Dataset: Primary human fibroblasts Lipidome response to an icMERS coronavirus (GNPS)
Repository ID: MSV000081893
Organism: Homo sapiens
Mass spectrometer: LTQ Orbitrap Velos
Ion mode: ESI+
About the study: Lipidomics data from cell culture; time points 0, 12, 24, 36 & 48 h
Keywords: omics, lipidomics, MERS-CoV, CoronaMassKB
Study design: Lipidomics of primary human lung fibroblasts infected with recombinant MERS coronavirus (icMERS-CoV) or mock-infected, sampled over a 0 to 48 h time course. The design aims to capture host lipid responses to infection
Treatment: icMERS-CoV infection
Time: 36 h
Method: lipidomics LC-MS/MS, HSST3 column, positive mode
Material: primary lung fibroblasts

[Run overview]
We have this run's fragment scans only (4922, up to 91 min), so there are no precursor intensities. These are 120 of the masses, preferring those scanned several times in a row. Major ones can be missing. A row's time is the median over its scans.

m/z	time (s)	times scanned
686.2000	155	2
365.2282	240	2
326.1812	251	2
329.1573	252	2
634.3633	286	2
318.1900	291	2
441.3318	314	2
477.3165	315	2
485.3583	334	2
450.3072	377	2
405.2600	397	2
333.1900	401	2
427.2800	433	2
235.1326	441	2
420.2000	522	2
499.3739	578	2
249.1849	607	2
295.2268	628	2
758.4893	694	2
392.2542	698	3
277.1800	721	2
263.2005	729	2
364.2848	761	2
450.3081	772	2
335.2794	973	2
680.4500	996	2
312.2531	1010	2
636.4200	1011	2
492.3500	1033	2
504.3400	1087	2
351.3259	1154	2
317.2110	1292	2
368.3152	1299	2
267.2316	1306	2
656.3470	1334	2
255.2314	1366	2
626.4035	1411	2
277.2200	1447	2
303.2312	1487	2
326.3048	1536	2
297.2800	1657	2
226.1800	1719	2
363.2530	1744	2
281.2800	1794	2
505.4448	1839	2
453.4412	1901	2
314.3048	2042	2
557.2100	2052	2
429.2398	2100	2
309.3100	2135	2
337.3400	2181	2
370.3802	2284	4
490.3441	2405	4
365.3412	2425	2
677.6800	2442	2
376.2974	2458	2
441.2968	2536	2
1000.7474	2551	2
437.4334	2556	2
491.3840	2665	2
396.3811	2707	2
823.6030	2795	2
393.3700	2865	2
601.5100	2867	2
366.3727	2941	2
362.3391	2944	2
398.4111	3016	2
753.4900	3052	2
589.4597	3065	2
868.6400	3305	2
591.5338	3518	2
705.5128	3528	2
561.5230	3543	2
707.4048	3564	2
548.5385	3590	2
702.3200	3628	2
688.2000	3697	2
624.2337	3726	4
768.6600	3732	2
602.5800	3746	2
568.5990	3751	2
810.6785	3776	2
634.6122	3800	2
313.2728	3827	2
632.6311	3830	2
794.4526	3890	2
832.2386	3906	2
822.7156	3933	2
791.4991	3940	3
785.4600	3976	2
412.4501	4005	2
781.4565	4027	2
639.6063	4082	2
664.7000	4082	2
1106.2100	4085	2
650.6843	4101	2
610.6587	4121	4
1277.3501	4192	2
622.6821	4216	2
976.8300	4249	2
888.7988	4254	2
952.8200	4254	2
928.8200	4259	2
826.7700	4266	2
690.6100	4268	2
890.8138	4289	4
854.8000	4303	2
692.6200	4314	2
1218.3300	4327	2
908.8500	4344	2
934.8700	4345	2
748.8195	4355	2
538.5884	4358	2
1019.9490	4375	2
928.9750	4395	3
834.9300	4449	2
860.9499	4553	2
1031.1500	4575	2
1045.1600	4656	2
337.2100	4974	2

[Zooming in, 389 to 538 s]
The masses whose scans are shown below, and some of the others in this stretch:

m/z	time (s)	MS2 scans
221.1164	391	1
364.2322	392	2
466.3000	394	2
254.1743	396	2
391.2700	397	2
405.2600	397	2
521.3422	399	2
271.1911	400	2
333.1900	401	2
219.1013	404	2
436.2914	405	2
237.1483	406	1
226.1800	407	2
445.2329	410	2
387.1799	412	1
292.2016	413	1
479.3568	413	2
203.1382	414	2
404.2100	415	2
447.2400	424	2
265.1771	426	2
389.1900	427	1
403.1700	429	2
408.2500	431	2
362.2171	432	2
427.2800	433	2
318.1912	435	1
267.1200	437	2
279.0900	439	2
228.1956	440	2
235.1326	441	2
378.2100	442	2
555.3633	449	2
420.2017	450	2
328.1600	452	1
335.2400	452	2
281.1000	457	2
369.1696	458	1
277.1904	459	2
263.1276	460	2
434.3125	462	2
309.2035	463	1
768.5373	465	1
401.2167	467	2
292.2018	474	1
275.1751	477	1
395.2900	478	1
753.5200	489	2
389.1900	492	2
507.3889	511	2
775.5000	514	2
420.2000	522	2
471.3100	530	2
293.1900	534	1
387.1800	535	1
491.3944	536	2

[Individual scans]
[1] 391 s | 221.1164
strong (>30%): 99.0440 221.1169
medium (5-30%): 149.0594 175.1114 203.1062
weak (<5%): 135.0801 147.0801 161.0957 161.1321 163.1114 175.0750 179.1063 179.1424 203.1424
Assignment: The ion is C13H17O3+. Confidence 1.00.
Peak assignments: 99.0440: C5H7O2+ | 147.0801: C10H11O+ loss of C3H6O2 | 149.0594: C9H9O2+ loss of C4H8O | 163.1114: C11H15O+ loss of C2H2O2 | 175.0750: C11H11O2+ loss of C2H6O | 175.1114: C12H15O+ loss of CH2O2 | 203.1062: C13H15O2+ loss of H2O | 221.1169: C13H17O3+ precursor

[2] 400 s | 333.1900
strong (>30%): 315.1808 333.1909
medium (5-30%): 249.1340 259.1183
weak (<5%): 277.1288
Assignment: Ion C17H25N4O3+, likely [M+H]+ of C17H24N4O3; structure open. Confidence 0.99.
Candidates for C17H24N4O3 [M+H]+, with the chance of each: 0.13 CN(C)c1cc2c(cc1NC(=O)C(C)(C)C)n(C)c(=O)c(=O)n2C | 0.07 CC(C)c1cnc2c(c1NC(=O)C(C)(C)C)c(=O)n(C)c(=O)n2C | 0.05 CCCc1cnc2c(c1NC(=O)C(C)(C)C)c(=O)n(C)c(=O)n2C | 0.75 other
Peak assignments: 249.1340: C12H17N4O2+ loss of C5H8O | 259.1183: C13H15N4O2+ loss of C4H10O | 277.1288: C13H17N4O3+ loss of C4H8 | 315.1808: C17H23N4O2+ loss of H2O | 333.1909: C17H25N4O3+ precursor

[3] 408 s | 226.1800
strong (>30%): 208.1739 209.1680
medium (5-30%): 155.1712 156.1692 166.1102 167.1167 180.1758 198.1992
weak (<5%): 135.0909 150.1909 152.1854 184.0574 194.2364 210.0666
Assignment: Tentative composition C13H24NO2+. Much of the strong signal is not assigned to this ion.

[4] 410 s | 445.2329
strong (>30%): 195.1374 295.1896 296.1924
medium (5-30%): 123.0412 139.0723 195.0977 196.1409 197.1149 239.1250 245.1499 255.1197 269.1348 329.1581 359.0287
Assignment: Tentative composition C24H33N2O6+. The call may need more than this one scan. Confidence 0.68.
Candidates for C24H32N2O6 [M+H]+, with the chance of each: 0.30 JBIR-94, COc1cc(CCC(=O)NCCCCNC(=O)CCc2ccc(O)c(OC)c2)ccc1O | 0.70 other
Peak assignments: 139.0723: C3H11N2O4+ | 195.0977: C6H15N2O5+ | 195.1374: C12H19O2+ | 239.1250: C8H19N2O6+ | 245.1499: C11H21N2O4+ | 295.1896: C17H27O4+

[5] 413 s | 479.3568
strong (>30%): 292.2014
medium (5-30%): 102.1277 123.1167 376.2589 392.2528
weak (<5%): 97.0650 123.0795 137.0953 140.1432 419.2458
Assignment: Small ions: 123.1167 C9H15+, 102.1277 C6H16N+. No formula scored well. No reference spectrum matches.

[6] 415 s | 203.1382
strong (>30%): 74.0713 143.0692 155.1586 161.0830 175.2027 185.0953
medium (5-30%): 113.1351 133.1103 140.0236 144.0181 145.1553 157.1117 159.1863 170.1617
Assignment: Tentative composition C9H19N2O3+. Much of the strong signal is not assigned to this ion.

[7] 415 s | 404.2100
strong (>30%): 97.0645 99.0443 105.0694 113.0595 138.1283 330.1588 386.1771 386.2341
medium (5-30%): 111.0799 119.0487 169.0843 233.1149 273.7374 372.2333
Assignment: Tentative composition C22H31ClN3O2+. This scan alone may not settle the call. Confidence 0.73.
Peak assignments: 97.0645: C6H9O+ | 99.0443: C5H7O2+ | 105.0694: C8H9+ | 111.0799: C7H11O+ | 113.0595: C6H9O2+ | 119.0487: C8H7O+ | 138.1283: C9H16N+ | 330.1588: C20H25ClNO+ loss of C2H6N2O

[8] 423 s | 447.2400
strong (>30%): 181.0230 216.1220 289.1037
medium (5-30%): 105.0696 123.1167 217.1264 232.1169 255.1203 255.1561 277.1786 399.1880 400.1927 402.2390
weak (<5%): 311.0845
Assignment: Small ions: 123.1167 C9H15+, 105.0696 C8H9+. No formula scored well. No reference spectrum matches.

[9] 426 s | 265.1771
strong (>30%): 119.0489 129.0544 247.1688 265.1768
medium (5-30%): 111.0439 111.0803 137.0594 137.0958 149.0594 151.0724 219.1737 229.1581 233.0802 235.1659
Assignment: Neutral losses: CH2O to 235.1659. No formula scored well. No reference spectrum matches.

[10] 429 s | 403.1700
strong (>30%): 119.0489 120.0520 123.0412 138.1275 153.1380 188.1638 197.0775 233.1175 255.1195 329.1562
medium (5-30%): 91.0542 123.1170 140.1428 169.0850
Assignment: Small ions: 140.1428 C9H18N+, 138.1275 C9H16N+, 123.1170 C9H15+, 91.0542 C7H7+. Often a marker: 91.0542 (benzyl or tropylium); isomers are possible. Tentative formulas, best first: C17H27N2O9+ 0.38. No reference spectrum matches.

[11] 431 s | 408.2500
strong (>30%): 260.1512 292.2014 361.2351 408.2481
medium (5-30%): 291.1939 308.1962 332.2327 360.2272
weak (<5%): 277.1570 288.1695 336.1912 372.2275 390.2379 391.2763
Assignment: Tentative formulas, best first: C19H39NO6P+ 0.64; C21H34N3O5+ 0.29. Top candidate: [M+H]+ of C19H38NO6P. Assuming C19H39NO6P+: fragment formulas: 390.2379 C19H37NO5P+, 372.2275 C19H35NO4P+, 360.2272 C18H35NO4P+, 336.1912 C15H31NO5P+, 332.2327 C17H35NO3P+, 308.1962 C14H31NO4P+, 292.2014 C14H31NO3P+, 291.1939 C18H27O3+. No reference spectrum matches.

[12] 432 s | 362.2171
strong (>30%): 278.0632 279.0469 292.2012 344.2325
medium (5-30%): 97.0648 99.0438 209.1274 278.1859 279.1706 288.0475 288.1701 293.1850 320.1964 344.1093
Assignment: Tentative composition C17H32NO7+. The call may need more than this one scan.

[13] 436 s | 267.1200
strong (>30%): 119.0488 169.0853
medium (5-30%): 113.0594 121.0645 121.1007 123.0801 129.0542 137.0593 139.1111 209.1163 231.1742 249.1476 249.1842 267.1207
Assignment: Tentative composition C14H19O5+. The call may need more than this one scan. Confidence 0.81.
Peak assignments: 113.0594: C6H9O2+ | 119.0488: C8H7O+ | 121.0645: C8H9O+ | 121.1007: C9H13+ | 123.0801: C8H11O+ | 129.0542: C6H9O3+ | 137.0593: C8H9O2+ | 139.1111: C9H15O+ | 169.0853: C9H13O3+ loss of C5H6O2 | 209.1163: C12H17O3+ loss of C2H2O2 | 267.1207: C14H19O5+ precursor

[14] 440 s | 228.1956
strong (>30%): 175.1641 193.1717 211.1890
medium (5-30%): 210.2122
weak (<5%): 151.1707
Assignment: The ion is C13H26NO2+. This scan alone may not settle the call. Much of the strong signal is not assigned to this ion.

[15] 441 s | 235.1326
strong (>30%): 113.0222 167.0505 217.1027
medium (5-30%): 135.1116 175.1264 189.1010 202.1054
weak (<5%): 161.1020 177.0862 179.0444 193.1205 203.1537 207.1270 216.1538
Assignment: Tentative composition C14H19O3+. Confidence 0.71.
Peak assignments: 113.0222: C5H5O3+

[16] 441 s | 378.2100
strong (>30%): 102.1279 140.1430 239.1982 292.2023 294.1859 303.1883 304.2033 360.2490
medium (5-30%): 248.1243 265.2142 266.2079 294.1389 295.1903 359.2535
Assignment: Small ions: 140.1430 C9H18N+, 102.1279 C6H16N+. No formula scored well. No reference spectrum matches.

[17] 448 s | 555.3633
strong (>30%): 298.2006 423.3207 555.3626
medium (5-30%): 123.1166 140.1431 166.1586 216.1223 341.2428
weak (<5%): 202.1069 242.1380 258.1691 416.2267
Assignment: Neutral losses: C5H8O4 to 423.3207. Small ions: 166.1586 C11H20N+, 140.1431 C9H18N+, 123.1166 C9H15+. Tentative formulas, best first: C29H51N2O8+ 0.19. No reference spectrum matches.

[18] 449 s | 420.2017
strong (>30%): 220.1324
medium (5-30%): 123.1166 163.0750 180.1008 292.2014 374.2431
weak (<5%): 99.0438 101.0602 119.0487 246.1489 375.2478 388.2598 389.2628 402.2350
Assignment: Small ions: 123.1166 C9H15+. Tentative formulas, best first: C22H30NO7+ 0.31. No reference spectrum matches.

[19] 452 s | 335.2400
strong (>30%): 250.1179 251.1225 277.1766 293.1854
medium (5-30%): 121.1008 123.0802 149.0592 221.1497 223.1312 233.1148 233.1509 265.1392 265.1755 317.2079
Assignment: Small ions: 121.1008 C9H13+. No formula scored well. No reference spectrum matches.

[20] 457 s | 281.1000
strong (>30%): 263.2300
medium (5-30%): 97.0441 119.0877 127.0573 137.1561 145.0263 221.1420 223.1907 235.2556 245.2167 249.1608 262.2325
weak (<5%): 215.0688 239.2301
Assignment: The ion is C14H17O6+. This scan alone may not settle the call. Much of the strong signal is not assigned to this ion.

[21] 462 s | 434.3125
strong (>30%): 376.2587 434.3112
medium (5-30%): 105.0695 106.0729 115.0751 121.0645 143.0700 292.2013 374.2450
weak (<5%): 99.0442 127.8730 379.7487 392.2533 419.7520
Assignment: Small ions: 105.0695 C8H9+. No formula scored well. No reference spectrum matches.

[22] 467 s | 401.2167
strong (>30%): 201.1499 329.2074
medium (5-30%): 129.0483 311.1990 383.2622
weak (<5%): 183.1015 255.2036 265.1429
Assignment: The ion is C20H33O8+. This scan alone may not settle the call. Much of the strong signal is not assigned to this ion.

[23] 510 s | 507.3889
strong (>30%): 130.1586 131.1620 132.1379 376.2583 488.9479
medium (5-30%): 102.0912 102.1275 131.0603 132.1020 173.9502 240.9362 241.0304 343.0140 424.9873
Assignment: Tentative composition C28H51N4O4+. This scan alone may not settle the call. Confidence 0.77.
Peak assignments: 102.0912: C5H12NO+ | 102.1275: C6H16N+ | 130.1586: C8H20N+ | 131.0603: C8H7N2+ | 132.1020: C6H14NO2+ | 132.1379: C7H18NO+ | 376.2583: C21H34N3O3+

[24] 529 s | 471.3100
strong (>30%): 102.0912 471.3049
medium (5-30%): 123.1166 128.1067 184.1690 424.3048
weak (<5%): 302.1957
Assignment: Ion C24H43N2O7+, likely [M+H]+ of C24H42N2O7; structure open. Confidence 0.79.
Peak assignments: 102.0912: C5H12NO+ | 123.1166: C9H15+ | 128.1067: C7H14NO+ | 184.1690: C11H22NO+ | 471.3049: C24H43N2O7+ precursor

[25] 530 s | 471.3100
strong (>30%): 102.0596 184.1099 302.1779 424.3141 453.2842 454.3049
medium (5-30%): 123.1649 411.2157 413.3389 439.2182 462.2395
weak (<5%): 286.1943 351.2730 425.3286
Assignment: Tentative composition C24H43N2O7+. This scan alone may not settle the call. Much of the strong signal is not assigned to this ion.

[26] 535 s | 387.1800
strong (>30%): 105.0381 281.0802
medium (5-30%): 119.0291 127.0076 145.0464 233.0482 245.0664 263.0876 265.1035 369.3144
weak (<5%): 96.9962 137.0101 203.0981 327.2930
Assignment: Tentative composition C22H27O6+. This scan alone may not settle the call. Much of the strong signal is not assigned to this ion.

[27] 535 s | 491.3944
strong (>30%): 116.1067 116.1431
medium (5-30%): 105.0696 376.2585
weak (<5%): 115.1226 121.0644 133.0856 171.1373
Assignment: Small ions: 116.1431 C7H18N+, 105.0696 C8H9+. Tentative formulas, best first: C28H51N4O3+ 0.36. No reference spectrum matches.

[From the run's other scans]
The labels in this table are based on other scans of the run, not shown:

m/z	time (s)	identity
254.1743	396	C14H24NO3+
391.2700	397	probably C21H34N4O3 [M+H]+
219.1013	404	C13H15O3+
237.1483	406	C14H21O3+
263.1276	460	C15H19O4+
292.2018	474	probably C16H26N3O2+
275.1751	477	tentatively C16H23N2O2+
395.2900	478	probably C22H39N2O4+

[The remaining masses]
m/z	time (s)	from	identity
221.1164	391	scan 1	C13H17O3+
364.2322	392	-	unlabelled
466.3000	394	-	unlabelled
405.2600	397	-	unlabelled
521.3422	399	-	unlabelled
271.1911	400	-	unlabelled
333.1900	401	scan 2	probably C17H24N4O3 [M+H]+
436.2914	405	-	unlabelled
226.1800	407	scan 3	tentatively C13H24NO2+ (the spectrum may be mixed)
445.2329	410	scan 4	tentatively C24H33N2O6+
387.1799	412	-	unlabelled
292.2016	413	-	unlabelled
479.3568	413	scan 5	unlabelled
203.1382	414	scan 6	tentatively C9H19N2O3+ (the spectrum may be mixed)
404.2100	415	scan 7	tentatively C22H31ClN3O2+
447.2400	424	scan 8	unlabelled
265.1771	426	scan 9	unlabelled
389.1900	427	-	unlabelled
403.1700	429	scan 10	unlabelled
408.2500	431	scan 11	unlabelled
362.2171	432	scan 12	tentatively C17H32NO7+
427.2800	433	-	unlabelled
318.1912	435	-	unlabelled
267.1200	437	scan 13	tentatively C14H19O5+
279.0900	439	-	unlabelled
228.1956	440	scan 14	probably C13H26NO2+ (the spectrum may be mixed)
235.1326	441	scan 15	tentatively C14H19O3+
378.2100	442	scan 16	unlabelled
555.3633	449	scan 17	unlabelled
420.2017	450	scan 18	unlabelled
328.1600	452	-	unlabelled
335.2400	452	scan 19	unlabelled
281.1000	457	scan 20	probably C14H17O6+ (the spectrum may be mixed)
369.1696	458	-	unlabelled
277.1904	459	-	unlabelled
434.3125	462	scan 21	unlabelled
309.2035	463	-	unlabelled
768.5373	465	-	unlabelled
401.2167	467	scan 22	probably C20H33O8+ (the spectrum may be mixed)
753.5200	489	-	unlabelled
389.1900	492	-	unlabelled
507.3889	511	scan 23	tentatively C28H51N4O4+
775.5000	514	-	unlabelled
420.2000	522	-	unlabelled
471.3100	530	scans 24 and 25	probably C24H42N2O7 [M+H]+
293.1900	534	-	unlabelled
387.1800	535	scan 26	tentatively C22H27O6+ (the spectrum may be mixed)
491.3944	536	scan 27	unlabelled